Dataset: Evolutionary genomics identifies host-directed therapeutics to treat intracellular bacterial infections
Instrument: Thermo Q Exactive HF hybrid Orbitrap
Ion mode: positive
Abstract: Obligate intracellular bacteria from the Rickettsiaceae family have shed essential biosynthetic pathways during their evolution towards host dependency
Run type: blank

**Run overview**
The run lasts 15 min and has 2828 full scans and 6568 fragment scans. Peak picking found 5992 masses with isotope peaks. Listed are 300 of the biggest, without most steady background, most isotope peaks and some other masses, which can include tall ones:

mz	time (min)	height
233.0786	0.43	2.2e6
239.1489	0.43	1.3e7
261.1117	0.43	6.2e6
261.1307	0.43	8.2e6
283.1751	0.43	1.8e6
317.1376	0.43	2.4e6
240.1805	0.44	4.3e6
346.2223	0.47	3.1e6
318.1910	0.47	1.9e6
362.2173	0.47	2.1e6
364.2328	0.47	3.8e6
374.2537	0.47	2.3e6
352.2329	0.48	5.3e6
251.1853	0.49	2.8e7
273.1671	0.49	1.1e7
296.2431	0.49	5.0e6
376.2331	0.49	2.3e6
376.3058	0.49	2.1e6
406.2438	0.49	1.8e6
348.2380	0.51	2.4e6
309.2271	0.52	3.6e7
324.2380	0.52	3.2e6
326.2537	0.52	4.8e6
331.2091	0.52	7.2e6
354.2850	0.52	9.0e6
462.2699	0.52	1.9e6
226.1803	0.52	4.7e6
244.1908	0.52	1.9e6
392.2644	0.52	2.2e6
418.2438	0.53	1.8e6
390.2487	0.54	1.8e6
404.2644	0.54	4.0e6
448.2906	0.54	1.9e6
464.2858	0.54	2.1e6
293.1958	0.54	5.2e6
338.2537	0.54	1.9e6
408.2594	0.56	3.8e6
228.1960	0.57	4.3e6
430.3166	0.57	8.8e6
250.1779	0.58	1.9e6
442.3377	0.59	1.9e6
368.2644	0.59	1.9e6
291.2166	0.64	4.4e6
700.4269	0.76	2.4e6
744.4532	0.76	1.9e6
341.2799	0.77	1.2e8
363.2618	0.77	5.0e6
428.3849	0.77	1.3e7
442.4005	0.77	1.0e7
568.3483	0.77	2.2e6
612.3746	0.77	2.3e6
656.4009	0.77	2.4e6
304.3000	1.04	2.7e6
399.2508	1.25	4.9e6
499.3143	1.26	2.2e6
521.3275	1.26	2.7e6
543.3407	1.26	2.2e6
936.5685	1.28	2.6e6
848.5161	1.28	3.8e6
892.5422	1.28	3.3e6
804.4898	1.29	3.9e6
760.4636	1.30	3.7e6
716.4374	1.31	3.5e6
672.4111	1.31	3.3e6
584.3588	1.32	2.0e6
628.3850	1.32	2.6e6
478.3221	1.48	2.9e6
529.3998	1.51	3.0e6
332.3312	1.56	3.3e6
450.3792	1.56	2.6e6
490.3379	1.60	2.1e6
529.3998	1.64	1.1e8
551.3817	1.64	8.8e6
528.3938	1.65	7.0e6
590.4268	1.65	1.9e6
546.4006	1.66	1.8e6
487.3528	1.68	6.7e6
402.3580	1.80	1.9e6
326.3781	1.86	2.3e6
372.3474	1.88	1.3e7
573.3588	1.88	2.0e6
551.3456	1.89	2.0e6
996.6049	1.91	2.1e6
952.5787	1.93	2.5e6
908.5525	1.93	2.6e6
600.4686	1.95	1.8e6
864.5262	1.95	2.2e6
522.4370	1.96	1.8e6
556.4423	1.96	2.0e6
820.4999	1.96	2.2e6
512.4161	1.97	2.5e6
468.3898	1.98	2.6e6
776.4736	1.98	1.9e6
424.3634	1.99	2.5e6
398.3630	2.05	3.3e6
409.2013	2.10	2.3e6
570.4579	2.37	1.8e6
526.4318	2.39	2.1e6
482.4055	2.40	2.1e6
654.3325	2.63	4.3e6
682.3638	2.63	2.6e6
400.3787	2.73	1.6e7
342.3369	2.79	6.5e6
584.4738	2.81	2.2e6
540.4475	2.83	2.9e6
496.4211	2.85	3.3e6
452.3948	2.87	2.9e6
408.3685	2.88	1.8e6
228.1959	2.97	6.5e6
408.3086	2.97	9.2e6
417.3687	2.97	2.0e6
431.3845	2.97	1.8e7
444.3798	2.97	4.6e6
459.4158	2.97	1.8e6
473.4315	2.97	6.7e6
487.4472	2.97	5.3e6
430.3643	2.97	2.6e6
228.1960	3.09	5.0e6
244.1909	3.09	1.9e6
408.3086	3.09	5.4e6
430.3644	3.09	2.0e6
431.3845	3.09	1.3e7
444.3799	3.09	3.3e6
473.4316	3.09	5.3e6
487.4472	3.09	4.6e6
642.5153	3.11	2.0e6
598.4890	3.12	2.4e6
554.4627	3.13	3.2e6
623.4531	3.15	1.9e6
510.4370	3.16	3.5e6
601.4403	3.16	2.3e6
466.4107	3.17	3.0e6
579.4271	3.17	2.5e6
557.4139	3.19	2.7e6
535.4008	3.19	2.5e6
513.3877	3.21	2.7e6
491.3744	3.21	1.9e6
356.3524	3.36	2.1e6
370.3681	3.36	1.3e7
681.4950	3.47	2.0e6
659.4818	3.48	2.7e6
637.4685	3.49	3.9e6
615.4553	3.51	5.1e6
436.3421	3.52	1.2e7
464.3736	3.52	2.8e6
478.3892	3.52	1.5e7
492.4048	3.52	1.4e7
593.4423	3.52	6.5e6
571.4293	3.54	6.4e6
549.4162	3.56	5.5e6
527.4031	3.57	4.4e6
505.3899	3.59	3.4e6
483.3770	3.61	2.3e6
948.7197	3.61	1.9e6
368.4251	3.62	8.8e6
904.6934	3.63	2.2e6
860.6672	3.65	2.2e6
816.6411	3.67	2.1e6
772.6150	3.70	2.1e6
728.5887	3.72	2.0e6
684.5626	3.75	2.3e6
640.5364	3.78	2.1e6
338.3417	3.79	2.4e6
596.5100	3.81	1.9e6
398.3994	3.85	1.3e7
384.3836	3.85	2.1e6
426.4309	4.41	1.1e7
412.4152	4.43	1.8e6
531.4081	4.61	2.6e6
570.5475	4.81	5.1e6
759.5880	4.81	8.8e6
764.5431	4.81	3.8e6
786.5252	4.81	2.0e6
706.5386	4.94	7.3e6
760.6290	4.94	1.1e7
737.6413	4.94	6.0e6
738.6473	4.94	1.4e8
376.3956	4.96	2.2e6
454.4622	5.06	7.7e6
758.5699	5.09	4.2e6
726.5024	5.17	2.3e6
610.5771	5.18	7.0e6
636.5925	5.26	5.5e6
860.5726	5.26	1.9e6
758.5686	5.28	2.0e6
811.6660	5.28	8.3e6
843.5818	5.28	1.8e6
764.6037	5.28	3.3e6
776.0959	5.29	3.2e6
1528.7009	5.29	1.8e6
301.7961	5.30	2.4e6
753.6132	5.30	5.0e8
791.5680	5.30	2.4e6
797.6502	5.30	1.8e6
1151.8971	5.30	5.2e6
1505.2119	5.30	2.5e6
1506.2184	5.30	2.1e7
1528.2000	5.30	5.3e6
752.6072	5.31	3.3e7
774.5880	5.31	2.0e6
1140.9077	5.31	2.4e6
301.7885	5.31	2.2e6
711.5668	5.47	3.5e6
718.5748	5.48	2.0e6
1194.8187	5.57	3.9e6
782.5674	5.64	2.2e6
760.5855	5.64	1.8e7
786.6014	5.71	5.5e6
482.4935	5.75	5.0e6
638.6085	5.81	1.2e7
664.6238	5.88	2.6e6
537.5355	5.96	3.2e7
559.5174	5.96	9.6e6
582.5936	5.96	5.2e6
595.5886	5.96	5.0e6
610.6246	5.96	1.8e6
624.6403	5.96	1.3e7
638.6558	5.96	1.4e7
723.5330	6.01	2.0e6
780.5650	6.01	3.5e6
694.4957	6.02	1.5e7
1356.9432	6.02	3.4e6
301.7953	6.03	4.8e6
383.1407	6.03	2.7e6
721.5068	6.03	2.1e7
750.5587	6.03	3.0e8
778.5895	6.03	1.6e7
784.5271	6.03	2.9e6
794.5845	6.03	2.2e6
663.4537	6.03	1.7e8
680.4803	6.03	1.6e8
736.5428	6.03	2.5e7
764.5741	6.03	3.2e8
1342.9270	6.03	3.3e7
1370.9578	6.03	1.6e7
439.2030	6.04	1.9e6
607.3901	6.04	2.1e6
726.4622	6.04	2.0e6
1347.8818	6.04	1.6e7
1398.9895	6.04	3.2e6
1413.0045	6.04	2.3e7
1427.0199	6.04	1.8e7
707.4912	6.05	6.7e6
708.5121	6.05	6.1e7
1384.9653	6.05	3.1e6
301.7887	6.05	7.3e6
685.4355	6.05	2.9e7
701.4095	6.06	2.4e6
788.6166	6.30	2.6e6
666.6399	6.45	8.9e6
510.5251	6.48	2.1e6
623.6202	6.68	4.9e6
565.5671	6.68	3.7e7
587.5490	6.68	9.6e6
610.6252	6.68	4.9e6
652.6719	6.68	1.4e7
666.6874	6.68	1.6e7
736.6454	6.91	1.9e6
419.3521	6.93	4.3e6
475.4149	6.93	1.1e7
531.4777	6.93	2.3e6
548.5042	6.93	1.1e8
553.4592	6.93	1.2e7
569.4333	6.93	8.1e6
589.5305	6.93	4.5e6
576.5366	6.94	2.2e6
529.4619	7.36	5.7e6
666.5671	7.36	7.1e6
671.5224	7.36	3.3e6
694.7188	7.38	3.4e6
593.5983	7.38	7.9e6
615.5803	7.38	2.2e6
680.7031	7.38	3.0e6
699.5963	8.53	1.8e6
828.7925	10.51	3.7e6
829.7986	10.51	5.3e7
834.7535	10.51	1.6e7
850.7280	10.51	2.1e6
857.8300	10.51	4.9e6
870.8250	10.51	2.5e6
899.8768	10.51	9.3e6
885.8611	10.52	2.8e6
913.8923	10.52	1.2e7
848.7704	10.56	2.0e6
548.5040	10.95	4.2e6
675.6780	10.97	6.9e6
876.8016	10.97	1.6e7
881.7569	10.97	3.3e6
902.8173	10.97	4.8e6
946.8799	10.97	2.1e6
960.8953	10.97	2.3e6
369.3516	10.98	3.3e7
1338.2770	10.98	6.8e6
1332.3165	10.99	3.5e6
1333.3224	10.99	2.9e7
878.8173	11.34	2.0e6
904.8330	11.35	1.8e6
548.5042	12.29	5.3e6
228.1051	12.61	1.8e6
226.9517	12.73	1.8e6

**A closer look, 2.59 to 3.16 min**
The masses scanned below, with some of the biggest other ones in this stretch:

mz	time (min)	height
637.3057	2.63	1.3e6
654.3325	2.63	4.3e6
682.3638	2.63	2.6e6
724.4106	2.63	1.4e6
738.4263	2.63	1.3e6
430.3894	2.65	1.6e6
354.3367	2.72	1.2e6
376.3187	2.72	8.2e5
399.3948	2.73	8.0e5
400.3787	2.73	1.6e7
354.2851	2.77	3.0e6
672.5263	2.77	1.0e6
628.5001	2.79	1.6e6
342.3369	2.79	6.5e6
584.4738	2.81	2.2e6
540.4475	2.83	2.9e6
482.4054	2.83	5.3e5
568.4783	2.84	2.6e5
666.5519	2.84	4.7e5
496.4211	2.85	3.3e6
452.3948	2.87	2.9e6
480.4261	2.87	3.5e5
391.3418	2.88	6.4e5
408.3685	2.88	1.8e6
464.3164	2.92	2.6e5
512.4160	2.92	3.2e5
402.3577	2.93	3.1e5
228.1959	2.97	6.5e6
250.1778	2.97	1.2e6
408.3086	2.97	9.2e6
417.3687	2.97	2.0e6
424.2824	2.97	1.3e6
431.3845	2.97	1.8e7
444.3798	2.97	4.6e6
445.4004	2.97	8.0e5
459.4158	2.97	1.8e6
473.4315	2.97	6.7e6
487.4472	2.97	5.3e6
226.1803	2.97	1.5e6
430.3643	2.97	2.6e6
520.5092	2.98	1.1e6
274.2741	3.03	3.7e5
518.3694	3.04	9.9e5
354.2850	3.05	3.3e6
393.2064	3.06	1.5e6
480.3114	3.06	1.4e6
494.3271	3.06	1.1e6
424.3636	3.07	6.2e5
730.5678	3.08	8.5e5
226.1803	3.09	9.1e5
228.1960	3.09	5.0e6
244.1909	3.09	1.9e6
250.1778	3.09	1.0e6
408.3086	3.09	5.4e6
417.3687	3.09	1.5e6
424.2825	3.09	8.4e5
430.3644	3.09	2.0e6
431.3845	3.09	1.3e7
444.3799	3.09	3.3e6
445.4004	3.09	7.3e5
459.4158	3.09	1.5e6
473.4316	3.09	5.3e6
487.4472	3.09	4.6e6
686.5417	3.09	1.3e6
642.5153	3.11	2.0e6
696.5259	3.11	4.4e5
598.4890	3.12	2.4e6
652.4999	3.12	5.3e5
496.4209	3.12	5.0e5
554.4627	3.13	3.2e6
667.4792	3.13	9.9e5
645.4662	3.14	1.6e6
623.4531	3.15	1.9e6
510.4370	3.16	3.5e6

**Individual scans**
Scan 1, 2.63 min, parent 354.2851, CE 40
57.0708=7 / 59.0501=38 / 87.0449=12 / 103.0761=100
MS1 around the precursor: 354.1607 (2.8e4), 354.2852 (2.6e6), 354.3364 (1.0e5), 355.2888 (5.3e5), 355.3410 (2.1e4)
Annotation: Ion C17H40NO6+, likely [M+NH4]+ of C17H36O6; structure open. Likely class: Organooxygen compounds.
Fragment ions:
103.0761: C5H11O2+
87.0449: C4H7O2+
59.0501: C3H7O+
57.0708: C4H9+
Ranked candidates for C17H36O6 [M+NH4]+:
CCCCOCCOCCOCOCCOCCOCCCC, p=38%
not listed, p=62%

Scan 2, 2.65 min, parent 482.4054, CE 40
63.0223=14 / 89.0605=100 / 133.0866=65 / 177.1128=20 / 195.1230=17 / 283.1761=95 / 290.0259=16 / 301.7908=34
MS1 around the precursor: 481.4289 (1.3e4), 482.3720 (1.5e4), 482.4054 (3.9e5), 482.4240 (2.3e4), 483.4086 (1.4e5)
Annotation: Ion C25H56NO7+, likely [M+NH4]+ of C25H52O7; structure open. Likely class: Organooxygen compounds.
Fragment ions:
283.1761: C12H27O7+
195.1230: C8H19O5+
Ranked candidates for C25H52O7 [M+NH4]+:
CCCCCCCCCCCCCOCCOCCOCCOCCOCCOCCO, p=28%
CCCCCCCCCCCC(C)OCCOCCOCCOCCOCCOCCO (in silico), p=6%
not listed, p=66%

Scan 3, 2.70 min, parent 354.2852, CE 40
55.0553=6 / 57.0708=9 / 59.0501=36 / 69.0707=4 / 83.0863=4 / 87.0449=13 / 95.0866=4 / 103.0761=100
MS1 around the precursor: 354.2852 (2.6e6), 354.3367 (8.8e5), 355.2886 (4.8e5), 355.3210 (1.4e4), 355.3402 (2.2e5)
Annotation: Ion C17H40NO6+, likely [M+NH4]+ of C17H36O6; structure open. Likely class: Organooxygen compounds.
Fragment ions:
103.0761: C5H11O2+
95.0866: C7H11+
87.0449: C4H7O2+
83.0863: C6H11+
69.0707: C5H9+
59.0501: C3H7O+
57.0708: C4H9+
55.0553: C4H7+
Ranked candidates for C17H36O6 [M+NH4]+:
CCCCOCCOCCOCOCCOCCOCCCC, p=38%
not listed, p=62%

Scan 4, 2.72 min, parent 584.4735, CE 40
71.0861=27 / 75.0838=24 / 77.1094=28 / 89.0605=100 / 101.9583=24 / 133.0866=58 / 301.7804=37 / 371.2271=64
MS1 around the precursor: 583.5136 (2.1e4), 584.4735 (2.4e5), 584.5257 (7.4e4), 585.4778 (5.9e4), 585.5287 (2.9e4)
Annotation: Ion C30H66NO9+, likely [M+NH4]+ of C30H62O9; structure open. Likely class: Organooxygen compounds.
Fragment ions:
133.0866: C6H13O3+
89.0605: C4H9O2+
71.0861: C5H11+
Ranked candidates for C30H62O9 [M+NH4]+:
CCCCCCCCCCCCCCOCCOCCOCCOCCOCCOCCOCCOCCO, p=48%
not listed, p=52%

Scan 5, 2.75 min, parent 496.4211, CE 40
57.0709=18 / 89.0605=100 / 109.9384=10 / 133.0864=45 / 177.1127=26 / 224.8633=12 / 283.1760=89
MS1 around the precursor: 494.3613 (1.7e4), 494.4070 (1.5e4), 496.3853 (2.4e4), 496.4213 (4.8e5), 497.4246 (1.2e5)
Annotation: Ion C26H58NO7+, likely [M+NH4]+ of C26H54O7; structure open. Likely class: Organooxygen compounds.
Fragment ions:
283.1760: C12H27O7+
57.0709: C4H9+

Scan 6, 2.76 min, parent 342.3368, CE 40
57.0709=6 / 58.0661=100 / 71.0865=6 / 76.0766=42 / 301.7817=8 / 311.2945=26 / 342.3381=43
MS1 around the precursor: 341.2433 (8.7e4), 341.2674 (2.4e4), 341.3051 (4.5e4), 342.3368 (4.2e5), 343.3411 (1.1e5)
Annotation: Ion C21H44NO2+, likely [M+H]+ of C21H43NO2; structure open. Likely class: Fatty Acyls.
Fragment ions:
342.3381: C21H44NO2+ (precursor)
76.0766: C3H10NO+
71.0865: C5H11+
58.0661: C3H8N+
57.0709: C4H9+
Ranked candidates for C21H43NO2 [M+H]+:
N-(2-hydroxyethyl)-N-methyloctadecanamide, CCCCCCCCCCCCCCCCCC(=O)N(C)CCO, p=7%
2-(methylamino)ethyl octadecanoate, CCCCCCCCCCCCCCCCCC(=O)OCCNC, p=3%
not listed, p=90%

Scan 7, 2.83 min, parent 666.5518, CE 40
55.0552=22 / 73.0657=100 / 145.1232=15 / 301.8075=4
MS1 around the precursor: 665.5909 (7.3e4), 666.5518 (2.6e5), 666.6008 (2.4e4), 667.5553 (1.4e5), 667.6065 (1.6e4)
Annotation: Formula candidates: C36H76NO9+, score 0.72. Top candidate: [M+NH4]+ of C36H72O9. Under C36H76NO9+: assigned ions: 145.1232 C8H17O2+, 73.0657 C4H9O+, 55.0552 C4H7+. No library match.

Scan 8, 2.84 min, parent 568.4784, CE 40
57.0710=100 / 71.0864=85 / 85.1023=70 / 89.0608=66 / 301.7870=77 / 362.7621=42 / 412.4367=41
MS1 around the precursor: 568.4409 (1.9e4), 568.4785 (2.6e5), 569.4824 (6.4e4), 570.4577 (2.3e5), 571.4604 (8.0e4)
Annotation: [M+NH4]+ of C30H62O8; a weak lead is CCCCCCCCCCCCCCCCOCCOCCOCCOCCOCCOCCOCCO or something close to it.
Fragment ions:
85.1023: C6H13+
71.0864: C5H11+
57.0710: C4H9+

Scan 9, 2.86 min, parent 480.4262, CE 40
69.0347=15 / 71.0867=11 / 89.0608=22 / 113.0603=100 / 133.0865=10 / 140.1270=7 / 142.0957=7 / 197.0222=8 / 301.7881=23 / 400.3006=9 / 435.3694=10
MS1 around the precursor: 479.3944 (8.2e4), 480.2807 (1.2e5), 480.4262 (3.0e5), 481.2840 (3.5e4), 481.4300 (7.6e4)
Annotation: Ion formula probably C26H58NO6+.
Fragment ions:
435.3694: C24H51O6+ (loss of C2H7N)
113.0603: C6H9O2+
71.0867: C5H11+
69.0347: C4H5O+
Ranked candidates for C26H54O6 [M+NH4]+:
2-[2-[2-[2-(2-hexadecoxyethoxy)ethoxy]ethoxy]ethoxy]ethanol, CCCCCCCCCCCCCCCCOCCOCCOCCOCCOCCO, p=11%
not listed, p=89%

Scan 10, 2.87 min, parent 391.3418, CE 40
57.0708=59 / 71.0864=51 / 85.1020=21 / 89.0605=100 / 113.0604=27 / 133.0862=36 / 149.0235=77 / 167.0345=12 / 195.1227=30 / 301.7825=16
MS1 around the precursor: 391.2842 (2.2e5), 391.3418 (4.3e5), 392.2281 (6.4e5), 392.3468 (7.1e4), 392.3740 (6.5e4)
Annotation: [M+H]+ of C22H46O5; a weak lead is 2-[2-[2-(2-tetradecoxyethoxy)ethoxy]ethoxy]ethanol, CCCCCCCCCCCCCCOCCOCCOCCOCCO or something close to it.
Fragment ions:
113.0604: C6H9O2+
85.1020: C6H13+
71.0864: C5H11+
57.0708: C4H9+

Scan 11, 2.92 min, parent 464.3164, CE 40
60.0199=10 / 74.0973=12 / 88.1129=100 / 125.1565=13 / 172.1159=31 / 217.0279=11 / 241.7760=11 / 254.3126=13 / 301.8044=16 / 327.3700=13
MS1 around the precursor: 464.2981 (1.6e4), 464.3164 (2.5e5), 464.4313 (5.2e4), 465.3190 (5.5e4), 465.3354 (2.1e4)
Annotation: By mass alone: 88.1129 C5H14N+, 74.0973 C4H12N+. Formula: undetermined. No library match.

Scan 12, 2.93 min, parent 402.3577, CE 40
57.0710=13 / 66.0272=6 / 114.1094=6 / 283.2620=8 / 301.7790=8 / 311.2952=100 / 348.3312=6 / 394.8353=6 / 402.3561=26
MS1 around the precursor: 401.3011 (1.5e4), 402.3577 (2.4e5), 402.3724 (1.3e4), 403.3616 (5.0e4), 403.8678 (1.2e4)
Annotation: Ion formula probably C23H48NO4+.

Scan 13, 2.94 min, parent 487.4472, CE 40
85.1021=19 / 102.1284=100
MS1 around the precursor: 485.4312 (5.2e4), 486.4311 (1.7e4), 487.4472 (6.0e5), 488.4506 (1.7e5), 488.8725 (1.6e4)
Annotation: Formula candidates: C28H59N2O4+, score 0.79. Under C28H59N2O4+: peaks explained: 102.1284 C6H16N+, 85.1021 C6H13+. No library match.

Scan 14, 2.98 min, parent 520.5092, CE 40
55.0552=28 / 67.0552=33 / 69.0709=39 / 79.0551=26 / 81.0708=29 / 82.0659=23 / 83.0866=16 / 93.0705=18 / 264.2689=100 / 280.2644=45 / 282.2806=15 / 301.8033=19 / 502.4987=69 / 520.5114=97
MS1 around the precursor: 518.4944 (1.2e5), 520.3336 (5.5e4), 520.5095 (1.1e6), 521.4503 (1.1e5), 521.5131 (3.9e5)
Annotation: Fragments are those of a ceramide. Mass fits Cer 18:1;O2/16:0, C34H67NO3, as [M+H-H2O]+. Double-bond positions are not determined.
Fragment ions:
520.5114: C34H66NO2+ (precursor)
282.2806: C18H36NO+
280.2644: C18H34NO+
93.0705: C7H9+
83.0866: C6H11+
82.0659: C5H8N+
81.0708: C6H9+
79.0551: C6H7+
69.0709: C5H9+
67.0552: C5H7+
55.0552: C4H7+

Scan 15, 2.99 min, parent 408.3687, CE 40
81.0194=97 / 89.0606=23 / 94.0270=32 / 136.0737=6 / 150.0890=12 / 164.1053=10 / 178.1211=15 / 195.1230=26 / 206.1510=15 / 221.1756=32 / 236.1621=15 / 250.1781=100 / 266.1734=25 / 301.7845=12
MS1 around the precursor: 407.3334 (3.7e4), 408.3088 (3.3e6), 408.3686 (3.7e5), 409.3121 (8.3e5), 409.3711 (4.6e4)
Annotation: Appears at about the same time as scan 10, and the two masses fit one molecule, C22H46O5, as [M+H]+ there and [M+NH4]+ here. That would make the ion C22H50NO5+.
Fragment ions:
221.1756: C11H25O4+

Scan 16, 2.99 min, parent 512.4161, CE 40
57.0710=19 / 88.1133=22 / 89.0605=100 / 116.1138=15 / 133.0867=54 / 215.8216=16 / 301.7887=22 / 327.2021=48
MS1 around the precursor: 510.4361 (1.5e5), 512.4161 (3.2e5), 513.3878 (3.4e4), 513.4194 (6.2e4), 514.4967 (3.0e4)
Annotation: The ion is C26H58NO8+. Likely class: Organooxygen compounds.
Fragment ions:
133.0867: C6H13O3+
89.0605: C4H9O2+
57.0710: C4H9+

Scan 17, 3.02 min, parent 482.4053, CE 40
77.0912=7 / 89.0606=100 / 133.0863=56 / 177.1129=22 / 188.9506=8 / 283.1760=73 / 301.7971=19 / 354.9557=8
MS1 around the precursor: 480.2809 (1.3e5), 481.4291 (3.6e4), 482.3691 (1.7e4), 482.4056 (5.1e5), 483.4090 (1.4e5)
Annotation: Ion C25H56NO7+, likely [M+NH4]+ of C25H52O7; structure open. Likely class: Organooxygen compounds.
Fragment ions:
283.1760: C12H27O7+
Ranked candidates for C25H52O7 [M+NH4]+:
CCCCCCCCCCCCCOCCOCCOCCOCCOCCOCCO, p=28%
CCCCCCCCCCCC(C)OCCOCCOCCOCCOCCOCCO (in silico), p=6%
not listed, p=66%

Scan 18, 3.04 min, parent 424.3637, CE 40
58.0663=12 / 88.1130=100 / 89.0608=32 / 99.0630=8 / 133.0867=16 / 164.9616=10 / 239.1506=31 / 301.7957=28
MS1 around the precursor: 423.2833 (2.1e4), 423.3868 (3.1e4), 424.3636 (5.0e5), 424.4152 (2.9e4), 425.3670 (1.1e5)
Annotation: The ion is C22H50NO6+. Likely class: Organooxygen compounds.
Fragment ions:
239.1506: C10H23O6+

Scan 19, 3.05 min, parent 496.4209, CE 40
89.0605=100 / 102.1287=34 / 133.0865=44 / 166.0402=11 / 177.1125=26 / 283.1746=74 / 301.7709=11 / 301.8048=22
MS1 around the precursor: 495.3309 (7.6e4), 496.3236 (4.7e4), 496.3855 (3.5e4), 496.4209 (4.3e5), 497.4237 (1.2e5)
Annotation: The ion is C26H58NO7+.

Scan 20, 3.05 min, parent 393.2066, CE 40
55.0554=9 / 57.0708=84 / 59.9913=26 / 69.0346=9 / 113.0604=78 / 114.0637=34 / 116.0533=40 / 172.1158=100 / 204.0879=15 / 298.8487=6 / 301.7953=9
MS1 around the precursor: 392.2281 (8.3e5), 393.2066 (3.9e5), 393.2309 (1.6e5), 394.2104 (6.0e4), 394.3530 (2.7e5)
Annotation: Ion C18H37N2OS3+, likely [M+H]+ of C18H36N2OS3; structure open.
Fragment ions:
172.1158: C9H18NS+
116.0533: C5H10NS+
69.0346: C4H5O+
59.9913: CH2NS+
57.0708: C4H9+
55.0554: C4H7+
Ranked candidates for C18H36N2OS3 [M+H]+:
CCCCN(CCCC)C(=O)SSC(=S)N(CCCC)CCCC (in silico), p=16%
CCCCN(CCCC)C(=S)S(=O)C(=S)N(CCCC)CCCC (in silico), p=3%
not listed, p=81%

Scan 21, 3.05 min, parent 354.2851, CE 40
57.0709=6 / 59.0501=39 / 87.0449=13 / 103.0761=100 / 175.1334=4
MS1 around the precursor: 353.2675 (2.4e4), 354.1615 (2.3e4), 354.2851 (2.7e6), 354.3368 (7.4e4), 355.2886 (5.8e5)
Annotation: Ion C17H40NO6+, likely [M+NH4]+ of C17H36O6; structure open. Likely class: Organooxygen compounds.
Fragment ions:
175.1334: C9H19O3+
103.0761: C5H11O2+
87.0449: C4H7O2+
59.0501: C3H7O+
57.0709: C4H9+
Ranked candidates for C17H36O6 [M+NH4]+:
CCCCOCCOCCOCOCCOCCOCCCC, p=38%
not listed, p=62%

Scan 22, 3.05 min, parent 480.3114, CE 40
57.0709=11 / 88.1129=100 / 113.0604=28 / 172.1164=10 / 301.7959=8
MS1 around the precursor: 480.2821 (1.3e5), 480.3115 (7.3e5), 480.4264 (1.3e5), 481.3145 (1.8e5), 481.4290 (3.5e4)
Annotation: Formula candidates: C30H42NO4+, score 0.69. Under C30H42NO4+: peaks explained: 113.0604 C6H9O2+, 88.1129 C5H14N+, 57.0709 C4H9+. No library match.

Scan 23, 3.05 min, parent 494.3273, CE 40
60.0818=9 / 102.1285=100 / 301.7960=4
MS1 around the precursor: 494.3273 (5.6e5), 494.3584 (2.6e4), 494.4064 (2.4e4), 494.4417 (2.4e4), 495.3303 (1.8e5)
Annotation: Formula candidates: C31H44NO4+, score 0.50. Under C31H44NO4+: fragment formulas: 102.1285 C6H16N+, 60.0818 C3H10N+. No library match.

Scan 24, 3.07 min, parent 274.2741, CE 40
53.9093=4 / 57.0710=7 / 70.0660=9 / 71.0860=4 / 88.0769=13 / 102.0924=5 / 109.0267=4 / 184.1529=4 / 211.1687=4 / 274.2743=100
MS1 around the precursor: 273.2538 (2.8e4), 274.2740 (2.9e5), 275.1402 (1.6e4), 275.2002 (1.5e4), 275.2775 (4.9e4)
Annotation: The ion is C16H36NO2+.
Fragment ions:
274.2743: C16H36NO2+ (precursor)
102.0924: C5H12NO+
88.0769: C4H10NO+
71.0860: C5H11+
70.0660: C4H8N+
57.0710: C4H9+
Ranked candidates:
Lauryldiethanolamine, CCCCCCCCCCCCN(CCO)CCO as [M+H]+, p=15%
2-[2-ethyldecyl(2-hydroxyethyl)amino]ethanol, CCCCCCCCC(CC)CN(CCO)CCO as [M+H]+, p=5%
Palmitic acid, CCCCCCCCCCCCCCCC(=O)O as [M+NH4]+, p=4%
not listed, p=76%

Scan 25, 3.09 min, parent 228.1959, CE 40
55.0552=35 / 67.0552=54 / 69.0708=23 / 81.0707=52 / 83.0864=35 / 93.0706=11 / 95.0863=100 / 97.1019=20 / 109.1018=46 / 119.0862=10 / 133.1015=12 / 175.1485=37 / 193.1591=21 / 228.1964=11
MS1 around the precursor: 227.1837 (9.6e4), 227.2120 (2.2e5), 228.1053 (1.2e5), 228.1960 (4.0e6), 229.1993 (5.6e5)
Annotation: The ion is C13H26NO2+.
Fragment ions:
228.1964: C13H26NO2+ (precursor)
193.1591: C13H21O+ (loss of H2O + NH3)
175.1485: C13H19+ (loss of 2 H2O + NH3)
133.1015: C10H13+
119.0862: C9H11+
109.1018: C8H13+
97.1019: C7H13+
95.0863: C7H11+
93.0706: C7H9+
83.0864: C6H11+
81.0707: C6H9+
69.0708: C5H9+
67.0552: C5H7+
55.0552: C4H7+

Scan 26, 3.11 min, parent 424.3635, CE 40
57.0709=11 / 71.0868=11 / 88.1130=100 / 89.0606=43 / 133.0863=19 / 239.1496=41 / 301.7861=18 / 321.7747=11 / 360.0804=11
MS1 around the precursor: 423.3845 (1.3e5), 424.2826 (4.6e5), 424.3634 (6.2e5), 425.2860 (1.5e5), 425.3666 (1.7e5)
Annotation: The ion is C22H50NO6+. Likely class: Organooxygen compounds.
Fragment ions:
239.1496: C10H23O6+
71.0868: C5H11+
57.0709: C4H9+

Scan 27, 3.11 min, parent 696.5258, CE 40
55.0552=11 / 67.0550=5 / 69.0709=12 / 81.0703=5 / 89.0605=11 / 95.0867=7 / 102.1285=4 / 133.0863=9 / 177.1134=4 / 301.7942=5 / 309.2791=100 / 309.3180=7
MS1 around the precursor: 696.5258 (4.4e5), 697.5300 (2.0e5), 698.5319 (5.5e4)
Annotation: The ion is C36H74NO11+.

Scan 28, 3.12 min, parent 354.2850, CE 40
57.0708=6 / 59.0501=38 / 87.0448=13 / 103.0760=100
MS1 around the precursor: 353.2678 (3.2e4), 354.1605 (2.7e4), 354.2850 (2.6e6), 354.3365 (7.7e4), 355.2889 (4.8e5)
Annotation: Ion C17H40NO6+, likely [M+NH4]+ of C17H36O6; structure open. Likely class: Organooxygen compounds.
Fragment ions:
103.0760: C5H11O2+
87.0448: C4H7O2+
59.0501: C3H7O+
57.0708: C4H9+
Ranked candidates for C17H36O6 [M+NH4]+:
CCCCOCCOCCOCOCCOCCOCCCC, p=38%
not listed, p=62%

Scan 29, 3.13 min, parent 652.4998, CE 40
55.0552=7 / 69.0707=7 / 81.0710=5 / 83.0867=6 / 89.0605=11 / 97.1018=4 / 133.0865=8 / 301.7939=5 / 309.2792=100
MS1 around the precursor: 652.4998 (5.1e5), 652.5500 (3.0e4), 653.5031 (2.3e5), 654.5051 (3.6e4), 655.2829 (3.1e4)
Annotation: The ion is C34H70NO10+.

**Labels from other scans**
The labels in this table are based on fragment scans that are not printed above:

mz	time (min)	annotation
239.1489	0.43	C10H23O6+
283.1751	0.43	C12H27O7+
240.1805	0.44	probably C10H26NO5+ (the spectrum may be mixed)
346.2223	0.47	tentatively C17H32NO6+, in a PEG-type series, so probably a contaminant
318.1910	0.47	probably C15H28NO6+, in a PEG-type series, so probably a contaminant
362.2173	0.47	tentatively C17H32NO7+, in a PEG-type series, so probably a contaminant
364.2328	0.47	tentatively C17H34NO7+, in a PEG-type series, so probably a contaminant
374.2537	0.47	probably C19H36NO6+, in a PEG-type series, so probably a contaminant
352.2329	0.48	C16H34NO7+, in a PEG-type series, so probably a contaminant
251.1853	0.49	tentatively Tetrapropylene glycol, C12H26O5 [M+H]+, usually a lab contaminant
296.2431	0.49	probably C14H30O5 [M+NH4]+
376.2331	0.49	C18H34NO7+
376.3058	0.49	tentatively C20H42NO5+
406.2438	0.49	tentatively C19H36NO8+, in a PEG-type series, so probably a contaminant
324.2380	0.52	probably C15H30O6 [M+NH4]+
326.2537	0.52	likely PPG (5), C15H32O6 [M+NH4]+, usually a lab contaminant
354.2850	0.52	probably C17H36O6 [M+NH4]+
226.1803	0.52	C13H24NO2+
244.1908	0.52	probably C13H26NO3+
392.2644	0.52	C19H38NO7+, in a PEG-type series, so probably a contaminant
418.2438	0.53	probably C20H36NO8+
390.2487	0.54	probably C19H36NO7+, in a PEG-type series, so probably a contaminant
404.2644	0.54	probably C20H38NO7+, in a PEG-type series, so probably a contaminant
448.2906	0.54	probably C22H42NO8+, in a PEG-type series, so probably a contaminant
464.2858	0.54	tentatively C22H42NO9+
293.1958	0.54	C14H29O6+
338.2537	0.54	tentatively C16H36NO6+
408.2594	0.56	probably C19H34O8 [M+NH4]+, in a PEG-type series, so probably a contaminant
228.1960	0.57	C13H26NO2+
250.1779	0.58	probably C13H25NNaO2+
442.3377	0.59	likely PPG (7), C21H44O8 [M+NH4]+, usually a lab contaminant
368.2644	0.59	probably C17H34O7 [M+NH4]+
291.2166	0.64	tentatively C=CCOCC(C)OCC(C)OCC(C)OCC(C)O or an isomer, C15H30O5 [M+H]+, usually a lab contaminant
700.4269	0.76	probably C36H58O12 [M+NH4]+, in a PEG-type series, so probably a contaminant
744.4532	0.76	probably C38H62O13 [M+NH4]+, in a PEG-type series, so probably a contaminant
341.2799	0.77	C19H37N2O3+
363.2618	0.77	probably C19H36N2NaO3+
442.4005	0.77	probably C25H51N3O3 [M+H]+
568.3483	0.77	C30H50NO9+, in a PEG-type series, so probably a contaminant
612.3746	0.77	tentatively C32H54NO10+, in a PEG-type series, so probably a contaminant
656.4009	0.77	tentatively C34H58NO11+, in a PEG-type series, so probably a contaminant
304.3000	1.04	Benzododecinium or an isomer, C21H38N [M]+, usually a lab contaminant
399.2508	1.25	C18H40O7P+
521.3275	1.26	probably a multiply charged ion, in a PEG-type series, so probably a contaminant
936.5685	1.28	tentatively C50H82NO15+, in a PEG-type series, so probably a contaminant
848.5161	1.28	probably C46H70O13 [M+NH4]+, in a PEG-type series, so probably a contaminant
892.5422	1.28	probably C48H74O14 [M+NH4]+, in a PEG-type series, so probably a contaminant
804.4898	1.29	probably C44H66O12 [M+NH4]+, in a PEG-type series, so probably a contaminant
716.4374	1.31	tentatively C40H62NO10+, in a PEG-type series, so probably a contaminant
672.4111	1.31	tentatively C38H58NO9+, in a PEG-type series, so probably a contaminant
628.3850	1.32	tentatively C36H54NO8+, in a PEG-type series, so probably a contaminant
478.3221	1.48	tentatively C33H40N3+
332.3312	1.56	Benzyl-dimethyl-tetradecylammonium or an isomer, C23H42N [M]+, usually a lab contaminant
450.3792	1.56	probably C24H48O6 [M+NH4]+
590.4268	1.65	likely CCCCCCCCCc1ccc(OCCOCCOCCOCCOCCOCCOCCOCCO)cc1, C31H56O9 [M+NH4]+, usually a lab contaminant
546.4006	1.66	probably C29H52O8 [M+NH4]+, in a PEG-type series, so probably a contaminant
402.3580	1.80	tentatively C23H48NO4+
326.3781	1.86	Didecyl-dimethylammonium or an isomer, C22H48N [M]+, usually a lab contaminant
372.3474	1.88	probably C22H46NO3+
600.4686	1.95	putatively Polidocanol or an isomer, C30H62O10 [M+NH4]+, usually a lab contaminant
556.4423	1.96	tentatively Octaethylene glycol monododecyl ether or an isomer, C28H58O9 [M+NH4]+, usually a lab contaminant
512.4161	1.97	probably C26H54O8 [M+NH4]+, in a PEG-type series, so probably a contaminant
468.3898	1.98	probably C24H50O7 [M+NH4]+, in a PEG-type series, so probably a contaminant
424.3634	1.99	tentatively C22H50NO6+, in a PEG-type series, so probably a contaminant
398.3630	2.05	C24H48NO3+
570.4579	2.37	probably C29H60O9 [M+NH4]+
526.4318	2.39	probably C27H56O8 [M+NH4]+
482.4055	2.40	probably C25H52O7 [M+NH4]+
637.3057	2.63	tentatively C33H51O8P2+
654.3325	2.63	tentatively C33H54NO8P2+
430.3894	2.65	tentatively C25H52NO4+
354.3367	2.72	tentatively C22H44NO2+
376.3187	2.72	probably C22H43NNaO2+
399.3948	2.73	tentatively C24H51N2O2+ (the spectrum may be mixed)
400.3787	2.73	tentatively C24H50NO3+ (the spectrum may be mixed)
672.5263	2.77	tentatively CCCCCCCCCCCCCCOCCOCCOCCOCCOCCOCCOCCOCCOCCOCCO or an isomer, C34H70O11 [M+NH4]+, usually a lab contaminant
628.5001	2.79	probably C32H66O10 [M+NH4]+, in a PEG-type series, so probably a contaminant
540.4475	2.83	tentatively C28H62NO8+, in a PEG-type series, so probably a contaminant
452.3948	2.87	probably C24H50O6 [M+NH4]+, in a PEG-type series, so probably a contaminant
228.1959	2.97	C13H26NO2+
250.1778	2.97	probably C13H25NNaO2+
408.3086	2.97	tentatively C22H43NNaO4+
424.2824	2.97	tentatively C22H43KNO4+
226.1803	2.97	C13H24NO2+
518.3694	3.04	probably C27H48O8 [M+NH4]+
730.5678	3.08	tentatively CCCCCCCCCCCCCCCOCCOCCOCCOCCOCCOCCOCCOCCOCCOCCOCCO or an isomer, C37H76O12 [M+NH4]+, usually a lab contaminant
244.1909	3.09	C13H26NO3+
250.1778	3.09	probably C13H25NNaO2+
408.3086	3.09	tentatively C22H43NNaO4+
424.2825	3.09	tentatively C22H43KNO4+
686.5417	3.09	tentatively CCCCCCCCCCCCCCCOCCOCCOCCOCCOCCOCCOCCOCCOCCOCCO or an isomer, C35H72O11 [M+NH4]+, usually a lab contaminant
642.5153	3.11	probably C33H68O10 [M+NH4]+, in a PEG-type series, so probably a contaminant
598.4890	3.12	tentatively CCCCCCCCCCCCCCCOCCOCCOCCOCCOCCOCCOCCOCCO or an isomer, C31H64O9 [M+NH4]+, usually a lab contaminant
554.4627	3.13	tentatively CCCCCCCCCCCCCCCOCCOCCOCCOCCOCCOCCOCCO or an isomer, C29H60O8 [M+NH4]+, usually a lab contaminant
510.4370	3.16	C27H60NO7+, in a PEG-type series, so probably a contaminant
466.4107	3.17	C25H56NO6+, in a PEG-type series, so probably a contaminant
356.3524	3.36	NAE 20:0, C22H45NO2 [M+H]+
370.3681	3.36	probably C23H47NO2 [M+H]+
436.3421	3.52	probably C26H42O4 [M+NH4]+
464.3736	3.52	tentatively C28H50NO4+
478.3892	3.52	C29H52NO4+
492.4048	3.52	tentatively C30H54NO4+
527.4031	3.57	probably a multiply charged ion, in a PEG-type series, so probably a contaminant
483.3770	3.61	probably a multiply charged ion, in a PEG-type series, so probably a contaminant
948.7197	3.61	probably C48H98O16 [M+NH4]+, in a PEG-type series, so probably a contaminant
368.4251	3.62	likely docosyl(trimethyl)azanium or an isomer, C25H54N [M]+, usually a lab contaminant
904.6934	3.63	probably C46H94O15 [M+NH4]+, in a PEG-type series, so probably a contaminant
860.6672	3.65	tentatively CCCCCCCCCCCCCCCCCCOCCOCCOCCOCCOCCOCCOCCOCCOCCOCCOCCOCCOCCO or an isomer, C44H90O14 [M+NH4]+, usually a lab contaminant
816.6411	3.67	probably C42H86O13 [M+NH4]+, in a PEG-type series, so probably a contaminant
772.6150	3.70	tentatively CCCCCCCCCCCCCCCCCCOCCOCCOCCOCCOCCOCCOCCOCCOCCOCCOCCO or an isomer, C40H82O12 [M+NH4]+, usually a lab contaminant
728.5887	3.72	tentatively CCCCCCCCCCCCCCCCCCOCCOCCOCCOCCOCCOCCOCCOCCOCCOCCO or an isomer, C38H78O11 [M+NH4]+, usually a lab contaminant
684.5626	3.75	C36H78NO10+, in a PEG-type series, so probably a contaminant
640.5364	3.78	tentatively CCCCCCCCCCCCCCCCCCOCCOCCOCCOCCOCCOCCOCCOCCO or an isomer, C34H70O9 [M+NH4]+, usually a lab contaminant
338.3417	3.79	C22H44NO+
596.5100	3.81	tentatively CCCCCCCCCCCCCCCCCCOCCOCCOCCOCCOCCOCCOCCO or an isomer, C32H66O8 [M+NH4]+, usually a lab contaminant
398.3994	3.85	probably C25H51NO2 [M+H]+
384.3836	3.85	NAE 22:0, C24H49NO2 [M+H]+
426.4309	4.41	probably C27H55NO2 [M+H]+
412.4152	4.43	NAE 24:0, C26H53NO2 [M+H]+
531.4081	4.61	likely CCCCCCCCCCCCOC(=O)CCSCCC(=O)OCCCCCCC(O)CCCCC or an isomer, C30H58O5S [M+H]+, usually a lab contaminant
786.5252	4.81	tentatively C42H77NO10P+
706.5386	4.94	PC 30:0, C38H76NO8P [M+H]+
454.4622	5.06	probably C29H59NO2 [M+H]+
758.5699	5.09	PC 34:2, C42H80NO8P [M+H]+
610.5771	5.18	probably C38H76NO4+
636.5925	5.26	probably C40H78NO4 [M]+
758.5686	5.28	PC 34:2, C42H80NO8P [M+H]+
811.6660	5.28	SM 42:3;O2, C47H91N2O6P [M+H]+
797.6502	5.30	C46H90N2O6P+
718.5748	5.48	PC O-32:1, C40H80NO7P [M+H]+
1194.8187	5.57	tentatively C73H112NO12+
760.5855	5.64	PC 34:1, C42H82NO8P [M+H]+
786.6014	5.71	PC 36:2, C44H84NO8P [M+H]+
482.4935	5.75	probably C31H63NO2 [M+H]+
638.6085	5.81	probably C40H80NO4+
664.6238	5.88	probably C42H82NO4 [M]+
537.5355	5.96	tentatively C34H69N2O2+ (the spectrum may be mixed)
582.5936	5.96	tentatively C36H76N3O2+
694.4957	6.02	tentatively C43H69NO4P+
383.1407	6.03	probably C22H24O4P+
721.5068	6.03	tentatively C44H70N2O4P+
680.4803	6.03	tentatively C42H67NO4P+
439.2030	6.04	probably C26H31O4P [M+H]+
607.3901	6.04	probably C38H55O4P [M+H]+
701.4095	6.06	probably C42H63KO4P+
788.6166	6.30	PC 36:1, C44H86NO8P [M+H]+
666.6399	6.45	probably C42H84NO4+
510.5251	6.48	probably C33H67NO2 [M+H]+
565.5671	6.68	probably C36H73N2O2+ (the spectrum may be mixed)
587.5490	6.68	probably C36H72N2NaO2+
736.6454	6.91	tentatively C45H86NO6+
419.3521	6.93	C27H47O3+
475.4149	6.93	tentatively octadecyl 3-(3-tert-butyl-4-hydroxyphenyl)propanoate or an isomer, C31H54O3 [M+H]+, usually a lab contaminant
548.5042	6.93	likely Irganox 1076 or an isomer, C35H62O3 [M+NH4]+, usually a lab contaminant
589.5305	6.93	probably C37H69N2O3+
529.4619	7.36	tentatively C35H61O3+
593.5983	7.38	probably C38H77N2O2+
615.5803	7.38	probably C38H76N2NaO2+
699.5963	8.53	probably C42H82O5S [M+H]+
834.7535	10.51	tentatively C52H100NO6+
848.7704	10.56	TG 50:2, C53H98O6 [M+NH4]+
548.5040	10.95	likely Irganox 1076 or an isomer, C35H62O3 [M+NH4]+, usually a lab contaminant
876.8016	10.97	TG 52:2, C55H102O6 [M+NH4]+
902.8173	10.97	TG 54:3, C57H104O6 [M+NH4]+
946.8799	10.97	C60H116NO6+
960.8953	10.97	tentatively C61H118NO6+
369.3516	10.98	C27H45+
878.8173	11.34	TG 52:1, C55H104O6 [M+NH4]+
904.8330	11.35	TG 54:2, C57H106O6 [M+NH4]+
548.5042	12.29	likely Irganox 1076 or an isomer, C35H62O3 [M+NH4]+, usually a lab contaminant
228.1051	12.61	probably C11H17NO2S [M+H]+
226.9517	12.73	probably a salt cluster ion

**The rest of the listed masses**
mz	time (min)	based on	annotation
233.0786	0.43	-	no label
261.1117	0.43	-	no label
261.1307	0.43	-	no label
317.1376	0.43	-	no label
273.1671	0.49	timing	probably [M+Na]+ of the molecule that gives 251.1853 (tentatively Tetrapropylene glycol), usually a lab contaminant
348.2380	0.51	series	likely an ethoxylated polymer, in a series with steps of C2H4O
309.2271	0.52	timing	probably [M+H]+ of the molecule that gives 326.2537 (likely PPG (5)), usually a lab contaminant
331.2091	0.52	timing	probably [M+Na]+ of the molecule that gives 326.2537 (likely PPG (5)), usually a lab contaminant
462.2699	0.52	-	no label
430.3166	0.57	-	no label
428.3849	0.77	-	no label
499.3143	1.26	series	likely an ethoxylated polymer, in a series with steps of C2H4O
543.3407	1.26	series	likely an ethoxylated polymer, in a series with steps of C2H4O
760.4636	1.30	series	likely an ethoxylated polymer, in a series with steps of C2H4O
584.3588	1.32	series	likely an ethoxylated polymer, in a series with steps of C2H4O
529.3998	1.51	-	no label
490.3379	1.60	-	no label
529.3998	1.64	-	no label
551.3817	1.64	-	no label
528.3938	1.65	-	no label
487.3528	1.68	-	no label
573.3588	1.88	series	likely an ethoxylated polymer, in a series with steps of C2H4O
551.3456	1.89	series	likely an ethoxylated polymer, in a series with steps of C2H4O
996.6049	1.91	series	likely an ethoxylated polymer, in a series with steps of C2H4O
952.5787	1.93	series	likely an ethoxylated polymer, in a series with steps of C2H4O
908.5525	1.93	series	likely an ethoxylated polymer, in a series with steps of C2H4O
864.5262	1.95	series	likely an ethoxylated polymer, in a series with steps of C2H4O
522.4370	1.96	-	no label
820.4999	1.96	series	likely an ethoxylated polymer, in a series with steps of C2H4O
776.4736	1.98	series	likely an ethoxylated polymer, in a series with steps of C2H4O
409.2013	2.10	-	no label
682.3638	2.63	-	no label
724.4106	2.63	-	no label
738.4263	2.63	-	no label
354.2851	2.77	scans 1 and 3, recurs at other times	probably C17H36O6 [M+NH4]+ (perhaps background, or a peak's tail)
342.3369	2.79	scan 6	probably C21H43NO2 [M+H]+
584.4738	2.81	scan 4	probably C30H62O9 [M+NH4]+, in a PEG-type series, so probably a contaminant
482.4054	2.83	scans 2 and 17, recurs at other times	probably C25H52O7 [M+NH4]+ (perhaps background, or a peak's tail)
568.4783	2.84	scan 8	tentatively CCCCCCCCCCCCCCCCOCCOCCOCCOCCOCCOCCOCCO or an isomer, C30H62O8 [M+NH4]+, usually a lab contaminant
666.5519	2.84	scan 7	no label
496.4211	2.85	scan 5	probably C26H54O7 [M+NH4]+, in a PEG-type series, so probably a contaminant
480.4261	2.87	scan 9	tentatively C26H58NO6+, in a PEG-type series, so probably a contaminant
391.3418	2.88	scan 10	tentatively 2-[2-[2-(2-tetradecoxyethoxy)ethoxy]ethoxy]ethanol or an isomer, C22H46O5 [M+H]+, usually a lab contaminant
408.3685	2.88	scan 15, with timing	probably [M+NH4]+ of the molecule that gives 391.3418 (C22H46O5), usually a lab contaminant
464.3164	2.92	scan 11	no label
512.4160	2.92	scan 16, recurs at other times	C26H58NO8+ (perhaps background, or a peak's tail)
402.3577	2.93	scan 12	tentatively C23H48NO4+
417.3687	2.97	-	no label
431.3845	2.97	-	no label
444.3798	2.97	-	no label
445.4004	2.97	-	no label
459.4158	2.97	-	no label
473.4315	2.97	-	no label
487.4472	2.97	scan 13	no label
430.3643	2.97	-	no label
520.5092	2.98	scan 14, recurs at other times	Cer 18:1;O2/16:0, C34H67NO3 [M+H-H2O]+ (perhaps background, or a peak's tail)
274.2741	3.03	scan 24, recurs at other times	C16H36NO2+ (perhaps background, or a peak's tail)
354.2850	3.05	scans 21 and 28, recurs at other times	probably C17H36O6 [M+NH4]+ (perhaps background, or a peak's tail)
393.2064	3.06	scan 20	probably C18H36N2OS3 [M+H]+
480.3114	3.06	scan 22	no label
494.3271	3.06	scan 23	no label
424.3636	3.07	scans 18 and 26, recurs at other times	C22H50NO6+ (perhaps background, or a peak's tail)
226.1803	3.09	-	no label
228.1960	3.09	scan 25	C13H26NO2+
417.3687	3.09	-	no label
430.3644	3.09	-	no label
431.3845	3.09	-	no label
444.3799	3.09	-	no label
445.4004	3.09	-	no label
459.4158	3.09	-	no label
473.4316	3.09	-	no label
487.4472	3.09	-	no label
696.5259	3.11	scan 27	probably C36H74NO11+
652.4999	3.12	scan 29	probably C34H70NO10+
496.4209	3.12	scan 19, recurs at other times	C26H58NO7+ (perhaps background, or a peak's tail)
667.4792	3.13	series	likely an ethoxylated polymer, in a series with steps of C2H4O
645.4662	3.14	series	likely an ethoxylated polymer, in a series with steps of C2H4O
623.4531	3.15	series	likely an ethoxylated polymer, in a series with steps of C2H4O
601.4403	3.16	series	likely an ethoxylated polymer, in a series with steps of C2H4O
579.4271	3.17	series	likely an ethoxylated polymer, in a series with steps of C2H4O
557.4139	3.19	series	likely an ethoxylated polymer, in a series with steps of C2H4O
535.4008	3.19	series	likely an ethoxylated polymer, in a series with steps of C2H4O
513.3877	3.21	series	likely an ethoxylated polymer, in a series with steps of C2H4O
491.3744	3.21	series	likely an ethoxylated polymer, in a series with steps of C2H4O
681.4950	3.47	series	likely an ethoxylated polymer, in a series with steps of C2H4O
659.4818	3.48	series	likely an ethoxylated polymer, in a series with steps of C2H4O
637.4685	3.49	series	likely an ethoxylated polymer, in a series with steps of C2H4O
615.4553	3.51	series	likely an ethoxylated polymer, in a series with steps of C2H4O
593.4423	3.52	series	likely an ethoxylated polymer, in a series with steps of C2H4O
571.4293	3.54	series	likely an ethoxylated polymer, in a series with steps of C2H4O
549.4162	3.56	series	likely an ethoxylated polymer, in a series with steps of C2H4O
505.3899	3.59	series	likely an ethoxylated polymer, in a series with steps of C2H4O
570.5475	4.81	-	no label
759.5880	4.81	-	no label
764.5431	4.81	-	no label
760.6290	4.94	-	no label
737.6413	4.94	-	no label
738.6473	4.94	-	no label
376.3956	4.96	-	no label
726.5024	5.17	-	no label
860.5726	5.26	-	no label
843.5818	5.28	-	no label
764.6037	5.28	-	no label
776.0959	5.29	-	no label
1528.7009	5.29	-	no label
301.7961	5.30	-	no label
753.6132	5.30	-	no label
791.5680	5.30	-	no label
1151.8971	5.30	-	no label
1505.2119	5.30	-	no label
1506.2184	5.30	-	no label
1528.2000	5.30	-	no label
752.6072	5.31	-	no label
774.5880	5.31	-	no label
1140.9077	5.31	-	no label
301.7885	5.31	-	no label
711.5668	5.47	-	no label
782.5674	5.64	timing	probably [M+Na]+ of the molecule that gives 760.5855 (PC 34:1)
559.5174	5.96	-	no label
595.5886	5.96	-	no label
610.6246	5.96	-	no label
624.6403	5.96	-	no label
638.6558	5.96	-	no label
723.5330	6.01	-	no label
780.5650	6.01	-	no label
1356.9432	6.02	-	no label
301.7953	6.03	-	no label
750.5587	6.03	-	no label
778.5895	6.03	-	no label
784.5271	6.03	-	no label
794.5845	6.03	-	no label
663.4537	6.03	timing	probably [M+H]+ of the molecule that gives 680.4803 (tentatively C42H63O4P)
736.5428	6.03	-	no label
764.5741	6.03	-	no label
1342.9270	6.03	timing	probably [2M+NH4]+ of the molecule that gives 680.4803 (tentatively C42H63O4P)
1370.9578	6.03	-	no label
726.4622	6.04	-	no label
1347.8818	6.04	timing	probably [2M+Na]+ of the molecule that gives 680.4803 (tentatively C42H63O4P)
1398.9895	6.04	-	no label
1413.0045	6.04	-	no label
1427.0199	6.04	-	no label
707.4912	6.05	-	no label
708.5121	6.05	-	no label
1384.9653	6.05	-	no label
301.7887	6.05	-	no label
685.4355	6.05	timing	probably [M+Na]+ of the molecule that gives 680.4803 (tentatively C42H63O4P)
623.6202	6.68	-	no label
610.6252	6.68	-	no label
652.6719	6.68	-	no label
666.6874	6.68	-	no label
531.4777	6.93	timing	probably [M+H]+ of the molecule that gives 548.5042 (likely Irganox 1076 or an isomer), usually a lab contaminant
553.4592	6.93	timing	probably [M+Na]+ of the molecule that gives 548.5042 (likely Irganox 1076 or an isomer), usually a lab contaminant
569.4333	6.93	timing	probably [M+K]+ of the molecule that gives 548.5042 (likely Irganox 1076 or an isomer), usually a lab contaminant
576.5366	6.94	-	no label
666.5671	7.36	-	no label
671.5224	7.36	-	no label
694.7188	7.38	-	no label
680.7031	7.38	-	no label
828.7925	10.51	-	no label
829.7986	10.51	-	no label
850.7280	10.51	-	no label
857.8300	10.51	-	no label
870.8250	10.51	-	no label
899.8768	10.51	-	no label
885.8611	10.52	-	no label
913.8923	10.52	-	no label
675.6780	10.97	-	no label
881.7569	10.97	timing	probably [M+Na]+ of the molecule that gives 876.8016 (TG 52:2)
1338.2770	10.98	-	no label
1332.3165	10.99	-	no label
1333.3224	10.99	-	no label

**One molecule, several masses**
- At 0.49 min, 2 masses probably come from one molecule, tentatively Tetrapropylene glycol (C12H26O5), usually a lab contaminant: 251.1853 [M+H]+ and 273.1671 [M+Na]+.
- At 0.52 min, 3 masses probably come from one molecule, likely PPG (5) (C15H32O6), usually a lab contaminant: 326.2537 [M+NH4]+, 309.2271 [M+H]+ and 331.2091 [M+Na]+.
- At 2.88 min, 2 masses probably come from one molecule, tentatively 2-[2-[2-(2-tetradecoxyethoxy)ethoxy]ethoxy]ethanol or an isomer (C22H46O5), usually a lab contaminant: 391.3418 [M+H]+ and 408.3685 [M+NH4]+.
- At 5.64 min, 2 masses probably come from one molecule, PC 34:1 (C42H82NO8P): 760.5855 [M+H]+ and 782.5674 [M+Na]+.
- At 6.03 min, 5 masses probably come from one molecule, C42H63O4P: 680.4803 [M+NH4]+, 663.4537 [M+H]+, 685.4355 [M+Na]+, 1347.8818 [2M+Na]+ and 1342.9270 [2M+NH4]+.
- At 6.93 min, 4 masses probably come from one molecule, likely Irganox 1076 or an isomer (C35H62O3), usually a lab contaminant: 548.5042 [M+NH4]+, 531.4777 [M+H]+, 553.4592 [M+Na]+ and 569.4333 [M+K]+.
- At 10.97 min, 2 masses probably come from one molecule, TG 52:2 (C55H102O6): 876.8016 [M+NH4]+ and 881.7569 [M+Na]+.